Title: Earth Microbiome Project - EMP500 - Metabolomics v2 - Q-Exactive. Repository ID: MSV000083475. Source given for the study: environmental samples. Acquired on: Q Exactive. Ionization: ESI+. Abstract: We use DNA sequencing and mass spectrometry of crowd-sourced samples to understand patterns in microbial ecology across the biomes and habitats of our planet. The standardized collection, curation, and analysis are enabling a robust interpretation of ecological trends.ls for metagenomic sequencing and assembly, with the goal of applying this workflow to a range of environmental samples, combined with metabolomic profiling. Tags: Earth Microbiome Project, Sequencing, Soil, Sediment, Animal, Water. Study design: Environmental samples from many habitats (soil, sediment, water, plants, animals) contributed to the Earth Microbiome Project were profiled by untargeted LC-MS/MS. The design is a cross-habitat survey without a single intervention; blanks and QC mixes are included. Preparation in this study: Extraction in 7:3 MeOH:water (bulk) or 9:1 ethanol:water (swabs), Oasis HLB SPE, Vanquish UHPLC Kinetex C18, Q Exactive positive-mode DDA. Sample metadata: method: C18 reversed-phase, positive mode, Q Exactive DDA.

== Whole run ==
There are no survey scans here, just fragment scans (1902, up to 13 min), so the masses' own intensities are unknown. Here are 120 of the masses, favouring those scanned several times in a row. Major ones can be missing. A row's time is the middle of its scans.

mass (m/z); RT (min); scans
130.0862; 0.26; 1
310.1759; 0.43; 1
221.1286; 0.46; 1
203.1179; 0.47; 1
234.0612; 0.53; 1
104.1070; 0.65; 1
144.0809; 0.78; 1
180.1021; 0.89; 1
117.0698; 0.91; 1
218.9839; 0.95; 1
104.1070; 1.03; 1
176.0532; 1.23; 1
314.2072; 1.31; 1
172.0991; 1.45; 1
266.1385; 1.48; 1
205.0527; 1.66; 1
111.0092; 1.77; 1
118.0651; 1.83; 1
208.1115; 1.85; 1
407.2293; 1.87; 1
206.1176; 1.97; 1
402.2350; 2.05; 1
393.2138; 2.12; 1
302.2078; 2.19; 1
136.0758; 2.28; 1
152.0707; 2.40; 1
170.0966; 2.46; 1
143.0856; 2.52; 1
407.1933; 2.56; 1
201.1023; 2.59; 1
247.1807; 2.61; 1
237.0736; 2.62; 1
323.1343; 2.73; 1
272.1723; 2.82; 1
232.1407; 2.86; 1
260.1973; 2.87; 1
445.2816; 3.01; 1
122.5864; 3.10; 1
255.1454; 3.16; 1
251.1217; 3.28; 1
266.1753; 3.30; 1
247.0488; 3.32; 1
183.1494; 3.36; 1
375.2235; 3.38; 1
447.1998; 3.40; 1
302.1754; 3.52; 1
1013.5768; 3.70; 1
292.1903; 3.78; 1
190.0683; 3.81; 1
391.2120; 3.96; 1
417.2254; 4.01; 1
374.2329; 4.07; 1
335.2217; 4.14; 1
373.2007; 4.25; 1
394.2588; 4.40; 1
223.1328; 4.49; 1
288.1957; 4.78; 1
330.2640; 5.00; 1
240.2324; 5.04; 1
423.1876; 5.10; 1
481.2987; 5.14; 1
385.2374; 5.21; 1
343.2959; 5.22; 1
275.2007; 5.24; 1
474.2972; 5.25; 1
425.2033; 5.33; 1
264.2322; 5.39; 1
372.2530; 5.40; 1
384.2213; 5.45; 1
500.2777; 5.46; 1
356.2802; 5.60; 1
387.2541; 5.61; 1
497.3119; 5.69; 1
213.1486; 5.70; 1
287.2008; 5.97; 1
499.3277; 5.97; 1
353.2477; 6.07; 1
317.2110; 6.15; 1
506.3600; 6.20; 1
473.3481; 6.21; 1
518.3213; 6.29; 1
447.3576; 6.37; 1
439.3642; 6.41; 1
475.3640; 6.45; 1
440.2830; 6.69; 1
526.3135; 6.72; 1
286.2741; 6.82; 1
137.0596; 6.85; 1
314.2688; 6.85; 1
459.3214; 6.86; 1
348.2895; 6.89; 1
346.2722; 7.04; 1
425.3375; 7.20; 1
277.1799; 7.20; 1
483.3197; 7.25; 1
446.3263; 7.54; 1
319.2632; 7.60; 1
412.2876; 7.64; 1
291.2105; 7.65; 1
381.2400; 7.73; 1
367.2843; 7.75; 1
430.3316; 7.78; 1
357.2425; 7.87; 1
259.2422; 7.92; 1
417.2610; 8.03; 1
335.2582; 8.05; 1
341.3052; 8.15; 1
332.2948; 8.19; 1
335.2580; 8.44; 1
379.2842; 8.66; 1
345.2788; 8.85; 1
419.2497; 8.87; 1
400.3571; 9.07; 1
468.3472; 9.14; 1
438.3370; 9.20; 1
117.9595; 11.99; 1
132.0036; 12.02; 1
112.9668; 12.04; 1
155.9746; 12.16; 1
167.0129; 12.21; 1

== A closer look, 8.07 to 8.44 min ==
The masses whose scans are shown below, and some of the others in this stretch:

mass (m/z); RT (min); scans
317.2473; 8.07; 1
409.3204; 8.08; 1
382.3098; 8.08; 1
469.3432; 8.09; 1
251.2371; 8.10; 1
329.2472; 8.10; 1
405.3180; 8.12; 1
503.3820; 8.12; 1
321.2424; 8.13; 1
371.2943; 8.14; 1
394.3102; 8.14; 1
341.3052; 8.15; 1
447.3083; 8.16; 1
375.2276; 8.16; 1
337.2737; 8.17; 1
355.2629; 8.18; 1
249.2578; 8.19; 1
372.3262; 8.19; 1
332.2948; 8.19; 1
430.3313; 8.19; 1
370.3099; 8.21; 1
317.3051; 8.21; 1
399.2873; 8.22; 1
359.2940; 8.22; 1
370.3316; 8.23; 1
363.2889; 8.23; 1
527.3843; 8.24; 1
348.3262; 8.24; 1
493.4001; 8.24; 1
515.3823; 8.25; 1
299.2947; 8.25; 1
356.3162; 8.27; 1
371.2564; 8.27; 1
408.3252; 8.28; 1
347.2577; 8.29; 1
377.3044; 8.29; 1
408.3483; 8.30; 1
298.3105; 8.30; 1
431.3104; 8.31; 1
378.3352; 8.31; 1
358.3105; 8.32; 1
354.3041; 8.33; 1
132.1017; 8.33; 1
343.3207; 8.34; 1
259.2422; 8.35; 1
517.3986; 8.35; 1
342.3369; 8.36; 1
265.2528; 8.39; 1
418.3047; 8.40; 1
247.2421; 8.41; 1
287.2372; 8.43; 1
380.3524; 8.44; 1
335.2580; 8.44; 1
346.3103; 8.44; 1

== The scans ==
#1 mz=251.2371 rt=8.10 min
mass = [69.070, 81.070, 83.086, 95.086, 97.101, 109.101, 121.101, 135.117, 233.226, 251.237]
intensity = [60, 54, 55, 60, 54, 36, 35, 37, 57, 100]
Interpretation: Ion formula C17H31O+; adduct and structure open.
Peak assignments:
m/z 69.070 C5H9+
m/z 81.070 C6H9+
m/z 83.086 C6H11+
m/z 95.086 C7H11+
m/z 97.101 C7H13+
m/z 109.101 C8H13+
m/z 121.101 C9H13+
m/z 135.117 C10H15+
m/z 233.226 C17H29+ (loss of H2O)
m/z 251.237 precursor

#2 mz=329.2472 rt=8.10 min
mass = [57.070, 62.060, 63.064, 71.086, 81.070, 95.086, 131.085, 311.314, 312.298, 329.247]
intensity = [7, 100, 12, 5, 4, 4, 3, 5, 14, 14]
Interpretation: Ion formula C22H33O2+; adduct and structure open. Much of the strong signal is not assigned to this ion.

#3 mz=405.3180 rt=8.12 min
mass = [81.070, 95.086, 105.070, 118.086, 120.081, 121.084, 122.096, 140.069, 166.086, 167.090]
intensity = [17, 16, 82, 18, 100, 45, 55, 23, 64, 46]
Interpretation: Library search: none. No formula scored well. Small ions: 166.086 C9H12NO2+, 122.096 C8H12N+, 120.081 C8H10N+, 118.086 C5H12NO2+, 105.070 C8H9+, 95.086 C7H11+, 81.070 C6H9+.

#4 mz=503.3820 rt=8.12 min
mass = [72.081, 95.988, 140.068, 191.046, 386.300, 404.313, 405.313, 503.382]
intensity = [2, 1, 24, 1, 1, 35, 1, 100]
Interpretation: Best ion formula, uncertain: C28H52N2NaO4+.
Peak assignments:
m/z 72.081 C4H10N+
m/z 140.068 C5H11NNaO2+
m/z 404.313 C23H43NNaO3+ (loss of C5H9NO)
m/z 503.382 precursor

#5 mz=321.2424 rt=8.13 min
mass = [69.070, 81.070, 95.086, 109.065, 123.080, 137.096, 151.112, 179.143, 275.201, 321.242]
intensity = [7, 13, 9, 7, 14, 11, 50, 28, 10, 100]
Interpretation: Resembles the [M+H]+ spectrum of FA 18:4 (m/z 277.2162); the precursor differs by +C2H4O. 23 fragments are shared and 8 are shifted. That gives C20H32O3 ([M+H]+). The scaffold is a hypothesis.
Peak assignments:
m/z 69.070 C5H9+
m/z 81.070 C6H9+
m/z 95.086 C7H11+
m/z 109.065 C7H9O+
m/z 123.080 C8H11O+
m/z 137.096 C9H13O+
m/z 151.112 C10H15O+
m/z 179.143 C12H19O+
m/z 321.242 precursor

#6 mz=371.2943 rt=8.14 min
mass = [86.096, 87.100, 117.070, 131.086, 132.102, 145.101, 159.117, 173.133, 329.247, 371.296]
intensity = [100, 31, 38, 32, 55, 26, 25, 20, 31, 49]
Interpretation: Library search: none. No formula scored well. Mass differences fit C3H6 to 329.247. Small ions: 173.133 C13H17+, 159.117 C12H15+, 145.101 C11H13+, 132.102 C6H14NO2+, 131.086 C10H11+, 117.070 C9H9+, 86.096 C5H12N+.

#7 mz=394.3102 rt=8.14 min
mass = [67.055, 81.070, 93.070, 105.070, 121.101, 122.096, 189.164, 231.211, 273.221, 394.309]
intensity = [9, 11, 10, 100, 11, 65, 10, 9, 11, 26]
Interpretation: Likely formula C27H39NO ([M+H]+, ion C27H40NO+). Class: Fatty Acyls.
Peak assignments:
m/z 67.055 C5H7+
m/z 81.070 C6H9+
m/z 93.070 C7H9+
m/z 105.070 C8H9+
m/z 121.101 C9H13+
m/z 122.096 C8H12N+
m/z 189.164 C14H21+
m/z 231.211 C17H27+
m/z 273.221 C19H29O+
m/z 394.309 precursor

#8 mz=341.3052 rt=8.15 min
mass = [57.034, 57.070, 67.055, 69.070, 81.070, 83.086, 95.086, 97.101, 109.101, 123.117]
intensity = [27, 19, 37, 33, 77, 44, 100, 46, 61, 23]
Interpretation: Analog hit: MG 16:1 | [M+H-H2O]+ | delta +30.0470 | +C2H6. 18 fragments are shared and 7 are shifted. Ion formula C21H41O3+. The formula is firmer than the structure.
Peak assignments:
m/z 57.034 C3H5O+
m/z 57.070 C4H9+
m/z 67.055 C5H7+
m/z 69.070 C5H9+
m/z 81.070 C6H9+
m/z 83.086 C6H11+
m/z 95.086 C7H11+
m/z 97.101 C7H13+
m/z 109.101 C8H13+
m/z 123.117 C9H15+

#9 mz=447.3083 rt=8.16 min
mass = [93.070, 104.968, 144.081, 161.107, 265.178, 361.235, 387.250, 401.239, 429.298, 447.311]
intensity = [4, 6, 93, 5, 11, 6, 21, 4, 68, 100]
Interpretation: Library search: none. Ranked ion formulas (unconfirmed): C23H39N6O3+ 0.71. If right, neutral C23H38N6O3, [M+H]+. Under C23H39N6O3+: assigned ions: 429.298 C23H37N6O2+, 387.250 C20H31N6O2+, 361.235 C18H29N6O2+, 265.178 C12H21N6O+, 161.107 C10H13N2+, 144.081 C10H10N+, 93.070 C7H9+. Mass differences fit H2O to 429.298.

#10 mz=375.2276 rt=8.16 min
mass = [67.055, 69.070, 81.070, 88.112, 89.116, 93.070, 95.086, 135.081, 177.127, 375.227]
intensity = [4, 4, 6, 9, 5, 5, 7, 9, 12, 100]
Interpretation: Best ion formula, uncertain: C21H31N2O4+.
Peak assignments:
m/z 67.055 C5H7+
m/z 69.070 C5H9+
m/z 81.070 C6H9+
m/z 88.112 C5H14N+
m/z 93.070 C7H9+
m/z 95.086 C7H11+
m/z 135.081 C9H11O+
m/z 177.127 C12H17O+
m/z 375.227 precursor

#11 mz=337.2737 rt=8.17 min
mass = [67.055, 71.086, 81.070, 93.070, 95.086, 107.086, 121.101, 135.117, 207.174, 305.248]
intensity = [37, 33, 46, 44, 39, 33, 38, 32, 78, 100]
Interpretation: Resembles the [M+H-H2O]+ spectrum of FA 18:1;O methyl ester (m/z 295.2632); the precursor differs by +C2H2O. (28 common, 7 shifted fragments) That gives C21H37O3+. The scaffold is a hypothesis.
Peak assignments:
m/z 67.055 C5H7+
m/z 71.086 C5H11+
m/z 81.070 C6H9+
m/z 93.070 C7H9+
m/z 95.086 C7H11+
m/z 107.086 C8H11+
m/z 121.101 C9H13+
m/z 135.117 C10H15+
m/z 207.174 C14H23O+
m/z 305.248 C20H33O2+ (loss of CH4O)

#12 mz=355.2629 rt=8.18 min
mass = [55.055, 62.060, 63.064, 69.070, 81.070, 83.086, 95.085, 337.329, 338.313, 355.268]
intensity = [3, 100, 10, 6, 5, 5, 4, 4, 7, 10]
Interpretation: Ion formula C24H35O2+; adduct and structure open. A better scan would help confirm this. Much of the strong signal is not assigned to this ion.

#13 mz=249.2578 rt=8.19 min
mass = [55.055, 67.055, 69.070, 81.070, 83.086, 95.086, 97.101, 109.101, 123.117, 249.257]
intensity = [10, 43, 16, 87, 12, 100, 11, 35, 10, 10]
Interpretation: Ion formula C18H33+; adduct and structure open.
Peak assignments:
m/z 55.055 C4H7+
m/z 67.055 C5H7+
m/z 69.070 C5H9+
m/z 81.070 C6H9+
m/z 83.086 C6H11+
m/z 95.086 C7H11+
m/z 97.101 C7H13+
m/z 109.101 C8H13+
m/z 123.117 C9H15+
m/z 249.257 precursor

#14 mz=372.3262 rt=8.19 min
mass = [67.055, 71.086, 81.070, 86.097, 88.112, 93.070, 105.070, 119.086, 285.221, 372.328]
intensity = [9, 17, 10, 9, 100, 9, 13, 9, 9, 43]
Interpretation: Ion formula C25H42NO+; adduct and structure open. Class: Fatty Acyls.
Ranked candidates:
0.07 amylamine-C20:5, CCC=CCC=CCC=CCC=CCC=CCCCC(=O)NCCCCC as [M+H]+
0.06 CCCCCNC(=O)CCCC=CCC=CCC=CC=CC(O)CCCCC as [M+H-H2O]+ (in silico)
0.87 something else
Peak assignments:
m/z 67.055 C5H7+
m/z 71.086 C5H11+
m/z 81.070 C6H9+
m/z 86.097 C5H12N+
m/z 88.112 C5H14N+
m/z 93.070 C7H9+
m/z 105.070 C8H9+
m/z 119.086 C9H11+
m/z 285.221 C20H29O+ (loss of C5H13N)
m/z 372.328 precursor

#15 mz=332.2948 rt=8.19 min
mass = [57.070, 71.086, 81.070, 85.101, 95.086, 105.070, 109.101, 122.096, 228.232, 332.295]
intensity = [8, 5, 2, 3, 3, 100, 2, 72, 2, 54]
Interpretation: Likely formula C22H37NO ([M+H]+, ion C22H38NO+). Class: Fatty Acyls.
Peak assignments:
m/z 57.070 C4H9+
m/z 71.086 C5H11+
m/z 105.070 C8H9+
m/z 122.096 C8H12N+
m/z 332.295 precursor

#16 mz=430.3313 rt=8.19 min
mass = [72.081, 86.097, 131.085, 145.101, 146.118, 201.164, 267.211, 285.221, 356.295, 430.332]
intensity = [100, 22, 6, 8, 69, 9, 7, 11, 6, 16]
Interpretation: Ion formula C27H44NO3+; adduct and structure open.
Peak assignments:
m/z 72.081 C4H10N+
m/z 86.097 C5H12N+
m/z 131.085 C10H11+
m/z 145.101 C11H13+
m/z 146.118 C7H16NO2+
m/z 201.164 C15H21+
m/z 267.211 C20H27+
m/z 285.221 C20H29O+
m/z 356.295 C24H38NO+ (loss of C3H6O2)
m/z 430.332 precursor

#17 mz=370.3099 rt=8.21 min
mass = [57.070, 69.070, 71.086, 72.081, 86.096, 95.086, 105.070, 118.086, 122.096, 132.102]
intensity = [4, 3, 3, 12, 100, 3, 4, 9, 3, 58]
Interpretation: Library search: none. No formula scored well. Small ions: 132.102 C6H14NO2+, 118.086 C5H12NO2+, 86.096 C5H12N+, 72.081 C4H10N+.

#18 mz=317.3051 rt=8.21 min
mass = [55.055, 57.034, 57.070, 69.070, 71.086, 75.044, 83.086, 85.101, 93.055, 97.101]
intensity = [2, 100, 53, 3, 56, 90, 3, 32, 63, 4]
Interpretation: Level 3: C19H40O3 | [M+H]+ | MG O-16:0 or isomer. Compound class: ether monoacylglycerol.
Peak assignments:
m/z 57.034 C3H5O+
m/z 57.070 C4H9+
m/z 69.070 C5H9+
m/z 71.086 C5H11+
m/z 75.044 C3H7O2+
m/z 85.101 C6H13+
m/z 93.055 C3H9O3+
m/z 97.101 C7H13+

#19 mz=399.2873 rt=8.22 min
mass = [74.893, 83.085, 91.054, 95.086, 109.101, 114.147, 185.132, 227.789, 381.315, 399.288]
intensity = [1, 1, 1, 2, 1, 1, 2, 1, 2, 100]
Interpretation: Best ion formula, uncertain: C24H40NaO3+. This ion alone may not settle the call.
Peak assignments:
m/z 83.085 C6H11+
m/z 91.054 C7H7+
m/z 95.086 C7H11+
m/z 109.101 C8H13+
m/z 185.132 C14H17+
m/z 399.288 precursor

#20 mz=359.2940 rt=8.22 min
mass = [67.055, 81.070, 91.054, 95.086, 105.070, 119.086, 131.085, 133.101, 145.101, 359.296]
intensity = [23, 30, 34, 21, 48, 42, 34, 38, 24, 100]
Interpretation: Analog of FA 20:5 ethyl ester; mass difference +28.0313, +C2H4. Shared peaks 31, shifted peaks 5. Likely C24H38O2, observed as [M+H]+. Most simply C2H4 more (chain two carbons longer, or two methyls), position undetermined. The formula is firmer than the structure.
Peak assignments:
m/z 67.055 C5H7+
m/z 81.070 C6H9+
m/z 91.054 C7H7+
m/z 95.086 C7H11+
m/z 105.070 C8H9+
m/z 119.086 C9H11+
m/z 131.085 C10H11+
m/z 133.101 C10H13+
m/z 145.101 C11H13+
m/z 359.296 precursor

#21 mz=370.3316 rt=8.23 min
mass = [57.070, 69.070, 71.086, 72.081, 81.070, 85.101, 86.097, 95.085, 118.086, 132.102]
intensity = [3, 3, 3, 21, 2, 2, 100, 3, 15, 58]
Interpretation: Likely formula C22H43NO3 ([M+H]+, ion C22H44NO3+). Class: Carboxylic acids and derivatives.
Peak assignments:
m/z 72.081 C4H10N+
m/z 86.097 C5H12N+
m/z 118.086 C5H12NO2+
m/z 132.102 C6H14NO2+

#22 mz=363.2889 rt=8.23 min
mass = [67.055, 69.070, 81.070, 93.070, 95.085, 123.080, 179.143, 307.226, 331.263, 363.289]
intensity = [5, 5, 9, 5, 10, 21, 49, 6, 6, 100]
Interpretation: [M+H]+ of C23H38O3; a weak lead is methyl 11-(3,4-dimethyl-5-pentylfuran-2-yl)undec-10-enoate, CCCCCc1oc(C=CCCCCCCCCC(=O)OC)c(C)c1C or something close to it. Class: Fatty Acyls.
Peak assignments:
m/z 67.055 C5H7+
m/z 69.070 C5H9+
m/z 81.070 C6H9+
m/z 93.070 C7H9+
m/z 95.085 C7H11+
m/z 123.080 C8H11O+
m/z 179.143 C12H19O+
m/z 331.263 C22H35O2+ (loss of CH4O)
m/z 363.289 precursor

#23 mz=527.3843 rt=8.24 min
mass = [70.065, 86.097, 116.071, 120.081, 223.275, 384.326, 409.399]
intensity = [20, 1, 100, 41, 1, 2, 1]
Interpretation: Ion formula C32H51N2O4+; adduct and structure open. Class: Carboxylic acids and derivatives.
Peak assignments:
m/z 70.065 C4H8N+
m/z 116.071 C5H10NO2+
m/z 120.081 C8H10N+

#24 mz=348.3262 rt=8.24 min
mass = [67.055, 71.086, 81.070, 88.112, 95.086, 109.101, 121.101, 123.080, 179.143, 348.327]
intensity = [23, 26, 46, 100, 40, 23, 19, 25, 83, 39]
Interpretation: Ion formula C23H42NO+; adduct and structure open.
Peak assignments:
m/z 67.055 C5H7+
m/z 71.086 C5H11+
m/z 81.070 C6H9+
m/z 88.112 C5H14N+
m/z 95.086 C7H11+
m/z 109.101 C8H13+
m/z 121.101 C9H13+
m/z 123.080 C8H11O+
m/z 179.143 C12H19O+
m/z 348.327 precursor

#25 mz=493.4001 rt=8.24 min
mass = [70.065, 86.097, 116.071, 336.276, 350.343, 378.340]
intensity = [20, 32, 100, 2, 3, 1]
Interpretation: Ion formula C29H53N2O4+; adduct and structure open. Class: Carboxylic acids and derivatives.
Peak assignments:
m/z 70.065 C4H8N+
m/z 86.097 C5H12N+
m/z 116.071 C5H10NO2+

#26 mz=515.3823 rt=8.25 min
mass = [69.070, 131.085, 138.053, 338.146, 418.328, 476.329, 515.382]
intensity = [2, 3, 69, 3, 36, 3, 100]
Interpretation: Likely formula C29H52N2O4 ([M+Na]+, ion C29H52N2NaO4+). Class: Carboxylic acids and derivatives. This ion alone may not settle the call.
Peak assignments:
m/z 138.053 C5H9NNaO2+
m/z 418.328 C24H45NNaO3+ (loss of C5H7NO)
m/z 515.382 precursor

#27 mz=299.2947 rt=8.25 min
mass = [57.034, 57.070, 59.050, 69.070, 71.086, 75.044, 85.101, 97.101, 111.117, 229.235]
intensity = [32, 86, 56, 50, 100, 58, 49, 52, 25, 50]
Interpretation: Likely formula C19H38O2 ([M+H]+, ion C19H39O2+). Class: Fatty Acyls.
Peak assignments:
m/z 57.034 C3H5O+
m/z 57.070 C4H9+
m/z 59.050 C3H7O+
m/z 69.070 C5H9+
m/z 71.086 C5H11+
m/z 75.044 C3H7O2+
m/z 85.101 C6H13+
m/z 97.101 C7H13+
m/z 111.117 C8H15+

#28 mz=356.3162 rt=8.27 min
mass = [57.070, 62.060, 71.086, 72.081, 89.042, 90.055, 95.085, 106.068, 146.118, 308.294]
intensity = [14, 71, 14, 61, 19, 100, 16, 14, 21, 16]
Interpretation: Likely formula C21H41NO3 ([M+H]+, ion C21H42NO3+). Class: Carboxylic acids and derivatives.
Ranked candidates for C21H41NO3 [M+H]+:
0.27 N-Stearoyl alanine, CCCCCCCCCCCCCCCCCC(=O)NC(C)C(=O)O
0.16 2-[methyl(octadecanoyl)amino]acetic acid, CCCCCCCCCCCCCCCCCC(=O)N(C)CC(=O)O
0.57 something else
Peak assignments:
m/z 57.070 C4H9+
m/z 62.060 C2H8NO+
m/z 71.086 C5H11+
m/z 72.081 C4H10N+
m/z 90.055 C3H8NO2+
m/z 95.085 C7H11+
m/z 146.118 C7H16NO2+
m/z 308.294 C20H38NO+ (loss of CH4O2)

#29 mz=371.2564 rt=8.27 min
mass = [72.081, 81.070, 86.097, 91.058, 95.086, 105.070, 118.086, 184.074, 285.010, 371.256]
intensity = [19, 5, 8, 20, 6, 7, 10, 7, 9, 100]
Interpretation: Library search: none. No formula scored well. Small ions: 118.086 C5H12NO2+, 105.070 C8H9+, 95.086 C7H11+, 86.097 C5H12N+, 81.070 C6H9+, 72.081 C4H10N+.

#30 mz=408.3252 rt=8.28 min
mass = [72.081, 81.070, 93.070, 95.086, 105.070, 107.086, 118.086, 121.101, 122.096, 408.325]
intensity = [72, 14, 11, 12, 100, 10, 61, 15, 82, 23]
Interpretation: Likely formula C28H41NO ([M+H]+, ion C28H42NO+). Class: Fatty Acyls.
Peak assignments:
m/z 72.081 C4H10N+
m/z 81.070 C6H9+
m/z 93.070 C7H9+
m/z 95.086 C7H11+
m/z 105.070 C8H9+
m/z 107.086 C8H11+
m/z 121.101 C9H13+
m/z 122.096 C8H12N+
m/z 408.325 precursor

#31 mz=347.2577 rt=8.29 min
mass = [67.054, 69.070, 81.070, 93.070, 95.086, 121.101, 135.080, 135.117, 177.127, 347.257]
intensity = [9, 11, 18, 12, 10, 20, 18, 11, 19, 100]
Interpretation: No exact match. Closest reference: FA 18:4 ethyl ester ([M+H]+ 305.2475), shifted by +42.0106 (+C2H2O). 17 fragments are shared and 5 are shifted. Ion C22H35O3+, neutral C22H34O3. The scaffold is a hypothesis.
Peak assignments:
m/z 67.054 C5H7+
m/z 69.070 C5H9+
m/z 81.070 C6H9+
m/z 93.070 C7H9+
m/z 95.086 C7H11+
m/z 121.101 C9H13+
m/z 135.080 C9H11O+
m/z 135.117 C10H15+
m/z 177.127 C12H17O+
m/z 347.257 precursor

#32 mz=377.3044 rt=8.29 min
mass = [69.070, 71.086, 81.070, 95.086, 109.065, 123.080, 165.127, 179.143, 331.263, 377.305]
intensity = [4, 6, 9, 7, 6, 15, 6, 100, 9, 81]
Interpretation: Likely formula C24H40O3 ([M+H]+, ion C24H41O3+). Class: Fatty Acyls.
Ranked candidates for C24H40O3 [M+H]+:
0.16 CCCCCc1oc(C=CCCCCCCCCC(=O)OCC)c(C)c1C (in silico)
0.84 something else
Peak assignments:
m/z 69.070 C5H9+
m/z 71.086 C5H11+
m/z 81.070 C6H9+
m/z 95.086 C7H11+
m/z 109.065 C7H9O+
m/z 123.080 C8H11O+
m/z 165.127 C11H17O+
m/z 179.143 C12H19O+
m/z 331.263 C22H35O2+ (loss of C2H6O)
m/z 377.305 precursor

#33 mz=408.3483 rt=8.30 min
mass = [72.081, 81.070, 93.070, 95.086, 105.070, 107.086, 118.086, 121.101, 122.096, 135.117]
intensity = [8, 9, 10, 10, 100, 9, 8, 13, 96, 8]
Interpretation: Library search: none. Ranked ion formulas (unconfirmed): C25H46NO3+ 0.45. Small ions: 135.117 C10H15+, 122.096 C8H12N+, 121.101 C9H13+, 118.086 C5H12NO2+, 107.086 C8H11+, 105.070 C8H9+, 95.086 C7H11+, 93.070 C7H9+, 81.070 C6H9+, 72.081 C4H10N+.

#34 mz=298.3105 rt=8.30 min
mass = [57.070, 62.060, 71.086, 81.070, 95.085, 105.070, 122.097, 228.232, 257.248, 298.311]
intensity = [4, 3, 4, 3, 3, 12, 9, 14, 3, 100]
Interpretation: [M+H]+ of C19H39NO; a weak lead is amylamine-C14:0, CCCCCCCCCCCCCC(=O)NCCCCC or something close to it.
Ranked candidates for C19H39NO [M+H]+:
0.06 amylamine-C14:0, CCCCCCCCCCCCCC(=O)NCCCCC
0.05 CCCCCCCCCCCCCC(=O)NCC(C)CC (in silico)
0.04 3-methylbutan-1-amine tetradecanoyl chloride, CCCCCCCCCCCCCC(=O)NCCC(C)C
0.85 something else
Peak assignments:
m/z 57.070 C4H9+
m/z 62.060 C2H8NO+
m/z 71.086 C5H11+
m/z 81.070 C6H9+
m/z 95.085 C7H11+
m/z 228.232 C14H30NO+ (loss of C5H10)
m/z 298.311 precursor

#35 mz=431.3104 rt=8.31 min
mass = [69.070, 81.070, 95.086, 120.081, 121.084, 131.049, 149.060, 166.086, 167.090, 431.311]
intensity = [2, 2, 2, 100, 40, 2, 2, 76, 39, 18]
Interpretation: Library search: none. No formula scored well. Small ions: 166.086 C9H12NO2+, 120.081 C8H10N+.

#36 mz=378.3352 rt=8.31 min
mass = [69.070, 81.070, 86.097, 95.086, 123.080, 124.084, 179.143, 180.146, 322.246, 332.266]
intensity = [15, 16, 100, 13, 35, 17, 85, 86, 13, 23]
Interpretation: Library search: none. No formula scored well. Small ions: 123.080 C8H11O+, 95.086 C7H11+, 86.097 C5H12N+, 81.070 C6H9+, 69.070 C5H9+.

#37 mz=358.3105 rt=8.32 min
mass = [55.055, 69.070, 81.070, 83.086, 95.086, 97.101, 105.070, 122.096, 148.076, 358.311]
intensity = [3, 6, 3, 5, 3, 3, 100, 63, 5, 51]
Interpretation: Likely formula C24H39NO ([M+H]+, ion C24H40NO+).
Peak assignments:
m/z 69.070 C5H9+
m/z 83.086 C6H11+
m/z 105.070 C8H9+
m/z 122.096 C8H12N+
m/z 148.076 C9H10NO+
m/z 358.311 precursor

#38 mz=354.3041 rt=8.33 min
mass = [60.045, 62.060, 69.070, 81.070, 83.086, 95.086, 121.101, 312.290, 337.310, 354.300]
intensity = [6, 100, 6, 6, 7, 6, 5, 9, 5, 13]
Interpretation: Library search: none. No formula scored well. Small ions: 121.101 C9H13+, 95.086 C7H11+, 83.086 C6H11+, 81.070 C6H9+, 69.070 C5H9+, 62.060 C2H8NO+, 60.045 C2H6NO+.

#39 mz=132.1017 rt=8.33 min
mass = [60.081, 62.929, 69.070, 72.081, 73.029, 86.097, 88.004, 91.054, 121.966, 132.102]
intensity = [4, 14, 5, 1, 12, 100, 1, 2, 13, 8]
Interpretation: Likely formula C6H13NO2 ([M+H]+, ion C6H14NO2+). Class: Carboxylic acids and derivatives.
Ranked candidates for C6H13NO2 [M+H]+:
0.40 Leucine, CC(C)CC(N)C(=O)O
0.13 Isoleucine, CCC(C)C(N)C(=O)O
0.47 something else
Peak assignments:
m/z 69.070 C5H9+ (loss of CH5NO2)
m/z 73.029 C3H5O2+ (loss of C3H9N)
m/z 86.097 C5H12N+ (loss of CH2O2)
m/z 132.102 precursor

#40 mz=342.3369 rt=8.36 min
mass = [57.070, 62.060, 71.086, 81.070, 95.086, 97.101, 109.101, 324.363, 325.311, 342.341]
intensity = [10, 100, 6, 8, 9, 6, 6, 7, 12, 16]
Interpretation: Fragments are those of a N-acylethanolamine. Mass fits NAE 19:0, C21H43NO2, as [M+H]+. The spectrum gives chain length, not branching or attachment site.
Peak assignments:
m/z 57.070 C4H9+
m/z 62.060 C2H8NO+
m/z 71.086 C5H11+
m/z 81.070 C6H9+
m/z 95.086 C7H11+
m/z 97.101 C7H13+
m/z 109.101 C8H13+
m/z 325.311 C21H41O2+ (loss of NH3)

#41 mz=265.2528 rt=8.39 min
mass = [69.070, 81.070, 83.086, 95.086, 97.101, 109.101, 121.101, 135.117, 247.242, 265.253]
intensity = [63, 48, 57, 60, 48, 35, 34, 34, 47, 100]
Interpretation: Ion formula C18H33O+; adduct and structure open. Class: Fatty Acyls.
Peak assignments:
m/z 69.070 C5H9+
m/z 81.070 C6H9+
m/z 83.086 C6H11+
m/z 95.086 C7H11+
m/z 97.101 C7H13+
m/z 109.101 C8H13+
m/z 121.101 C9H13+
m/z 135.117 C10H15+
m/z 247.242 C18H31+ (loss of H2O)
m/z 265.253 precursor

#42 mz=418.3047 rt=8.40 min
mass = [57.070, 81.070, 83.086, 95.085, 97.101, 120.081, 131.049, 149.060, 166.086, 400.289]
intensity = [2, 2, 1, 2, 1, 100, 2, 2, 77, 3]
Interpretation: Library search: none. No formula scored well. Small ions: 166.086 C9H12NO2+, 120.081 C8H10N+.

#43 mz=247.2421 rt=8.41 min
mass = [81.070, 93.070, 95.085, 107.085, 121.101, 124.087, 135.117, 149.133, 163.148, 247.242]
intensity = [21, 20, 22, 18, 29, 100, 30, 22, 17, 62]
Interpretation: Ion formula C18H31+; adduct and structure open.
Ranked candidates:
0.16 octadeca-7,9,12-trien-6-ol, CCCCCC=CCC=CC=CC(O)CCCCC as [M+H-H2O]+
0.08 octadeca-9,12,15-trien-8-ol, CCC=CCC=CCC=CC(O)CCCCCCC as [M+H-H2O]+
0.06 octadeca-3,6,9,12-tetraene, CCC=CCC=CCC=CCC=CCCCCC as [M+H]+
0.70 something else
Peak assignments:
m/z 81.070 C6H9+
m/z 93.070 C7H9+
m/z 95.085 C7H11+
m/z 107.085 C8H11+
m/z 121.101 C9H13+
m/z 135.117 C10H15+
m/z 149.133 C11H17+ (loss of C7H14)
m/z 163.148 C12H19+ (loss of C6H12)
m/z 247.242 precursor

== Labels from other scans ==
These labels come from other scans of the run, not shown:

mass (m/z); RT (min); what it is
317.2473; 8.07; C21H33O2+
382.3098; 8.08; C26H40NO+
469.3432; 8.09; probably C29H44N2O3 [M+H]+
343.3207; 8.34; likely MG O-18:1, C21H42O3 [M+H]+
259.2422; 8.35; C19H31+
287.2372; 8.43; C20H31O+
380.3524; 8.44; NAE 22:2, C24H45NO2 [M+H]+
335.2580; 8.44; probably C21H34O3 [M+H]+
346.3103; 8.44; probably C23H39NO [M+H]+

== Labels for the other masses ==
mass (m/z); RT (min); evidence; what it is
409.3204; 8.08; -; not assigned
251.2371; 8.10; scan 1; C17H31O+
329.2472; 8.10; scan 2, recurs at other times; probably C22H33O2+ (the spectrum may be mixed) (perhaps background, or a peak's tail)
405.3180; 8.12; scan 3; not assigned
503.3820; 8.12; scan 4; tentatively C28H52N2NaO4+
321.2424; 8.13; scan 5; probably C20H32O3 [M+H]+
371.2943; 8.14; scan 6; not assigned
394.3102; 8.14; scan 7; probably C27H39NO [M+H]+
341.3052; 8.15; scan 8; C21H41O3+
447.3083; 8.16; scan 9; not assigned
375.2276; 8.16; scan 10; tentatively C21H31N2O4+
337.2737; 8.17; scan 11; C21H37O3+
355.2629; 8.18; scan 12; probably C24H35O2+ (the spectrum may be mixed)
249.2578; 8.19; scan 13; C18H33+
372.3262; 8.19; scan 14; C25H42NO+
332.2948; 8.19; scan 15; probably C22H37NO [M+H]+
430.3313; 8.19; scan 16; C27H44NO3+
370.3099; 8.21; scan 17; not assigned
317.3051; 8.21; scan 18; tentatively MG O-16:0 or an isomer, C19H40O3 [M+H]+
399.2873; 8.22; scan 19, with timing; probably [M+Na]+ of the molecule that gives 377.3044 (C24H40O3)
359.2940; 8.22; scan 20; probably C24H38O2 [M+H]+
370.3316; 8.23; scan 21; probably C22H43NO3 [M+H]+
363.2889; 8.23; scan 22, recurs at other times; tentatively methyl 11-(3,4-dimethyl-5-pentylfuran-2-yl)undec-10-enoate or an isomer, C23H38O3 [M+H]+ (perhaps background, or a peak's tail)
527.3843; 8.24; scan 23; C32H51N2O4+
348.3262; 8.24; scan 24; C23H42NO+
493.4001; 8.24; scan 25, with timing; probably [M+H]+ of the molecule that gives 515.3823 (C29H52N2O4)
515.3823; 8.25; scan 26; probably C29H52N2O4 [M+Na]+
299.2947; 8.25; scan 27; probably C19H38O2 [M+H]+
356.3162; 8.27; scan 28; probably C21H41NO3 [M+H]+
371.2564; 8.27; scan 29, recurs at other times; not assigned (perhaps background, or a peak's tail)
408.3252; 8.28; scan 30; probably C28H41NO [M+H]+
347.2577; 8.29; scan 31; probably C22H34O3 [M+H]+
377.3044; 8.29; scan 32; probably C24H40O3 [M+H]+
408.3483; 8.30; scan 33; not assigned
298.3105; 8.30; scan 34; tentatively amylamine-C14:0 or an isomer, C19H39NO [M+H]+
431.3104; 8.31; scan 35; not assigned
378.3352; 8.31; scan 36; not assigned
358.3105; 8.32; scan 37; probably C24H39NO [M+H]+
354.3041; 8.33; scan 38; not assigned
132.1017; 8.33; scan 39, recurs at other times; probably C6H13NO2 [M+H]+ (perhaps background, or a peak's tail)
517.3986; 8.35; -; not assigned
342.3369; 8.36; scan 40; NAE 19:0, C21H43NO2 [M+H]+
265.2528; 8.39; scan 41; C18H33O+
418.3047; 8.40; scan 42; not assigned
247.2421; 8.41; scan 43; C18H31+

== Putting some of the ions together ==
- At 8.25 min, 2 masses probably come from one molecule, C29H52N2O4: 515.3823 [M+Na]+ and 493.4001 [M+H]+.
- At 8.29 min, 2 masses probably come from one molecule, C24H40O3: 377.3044 [M+H]+ and 399.2873 [M+Na]+.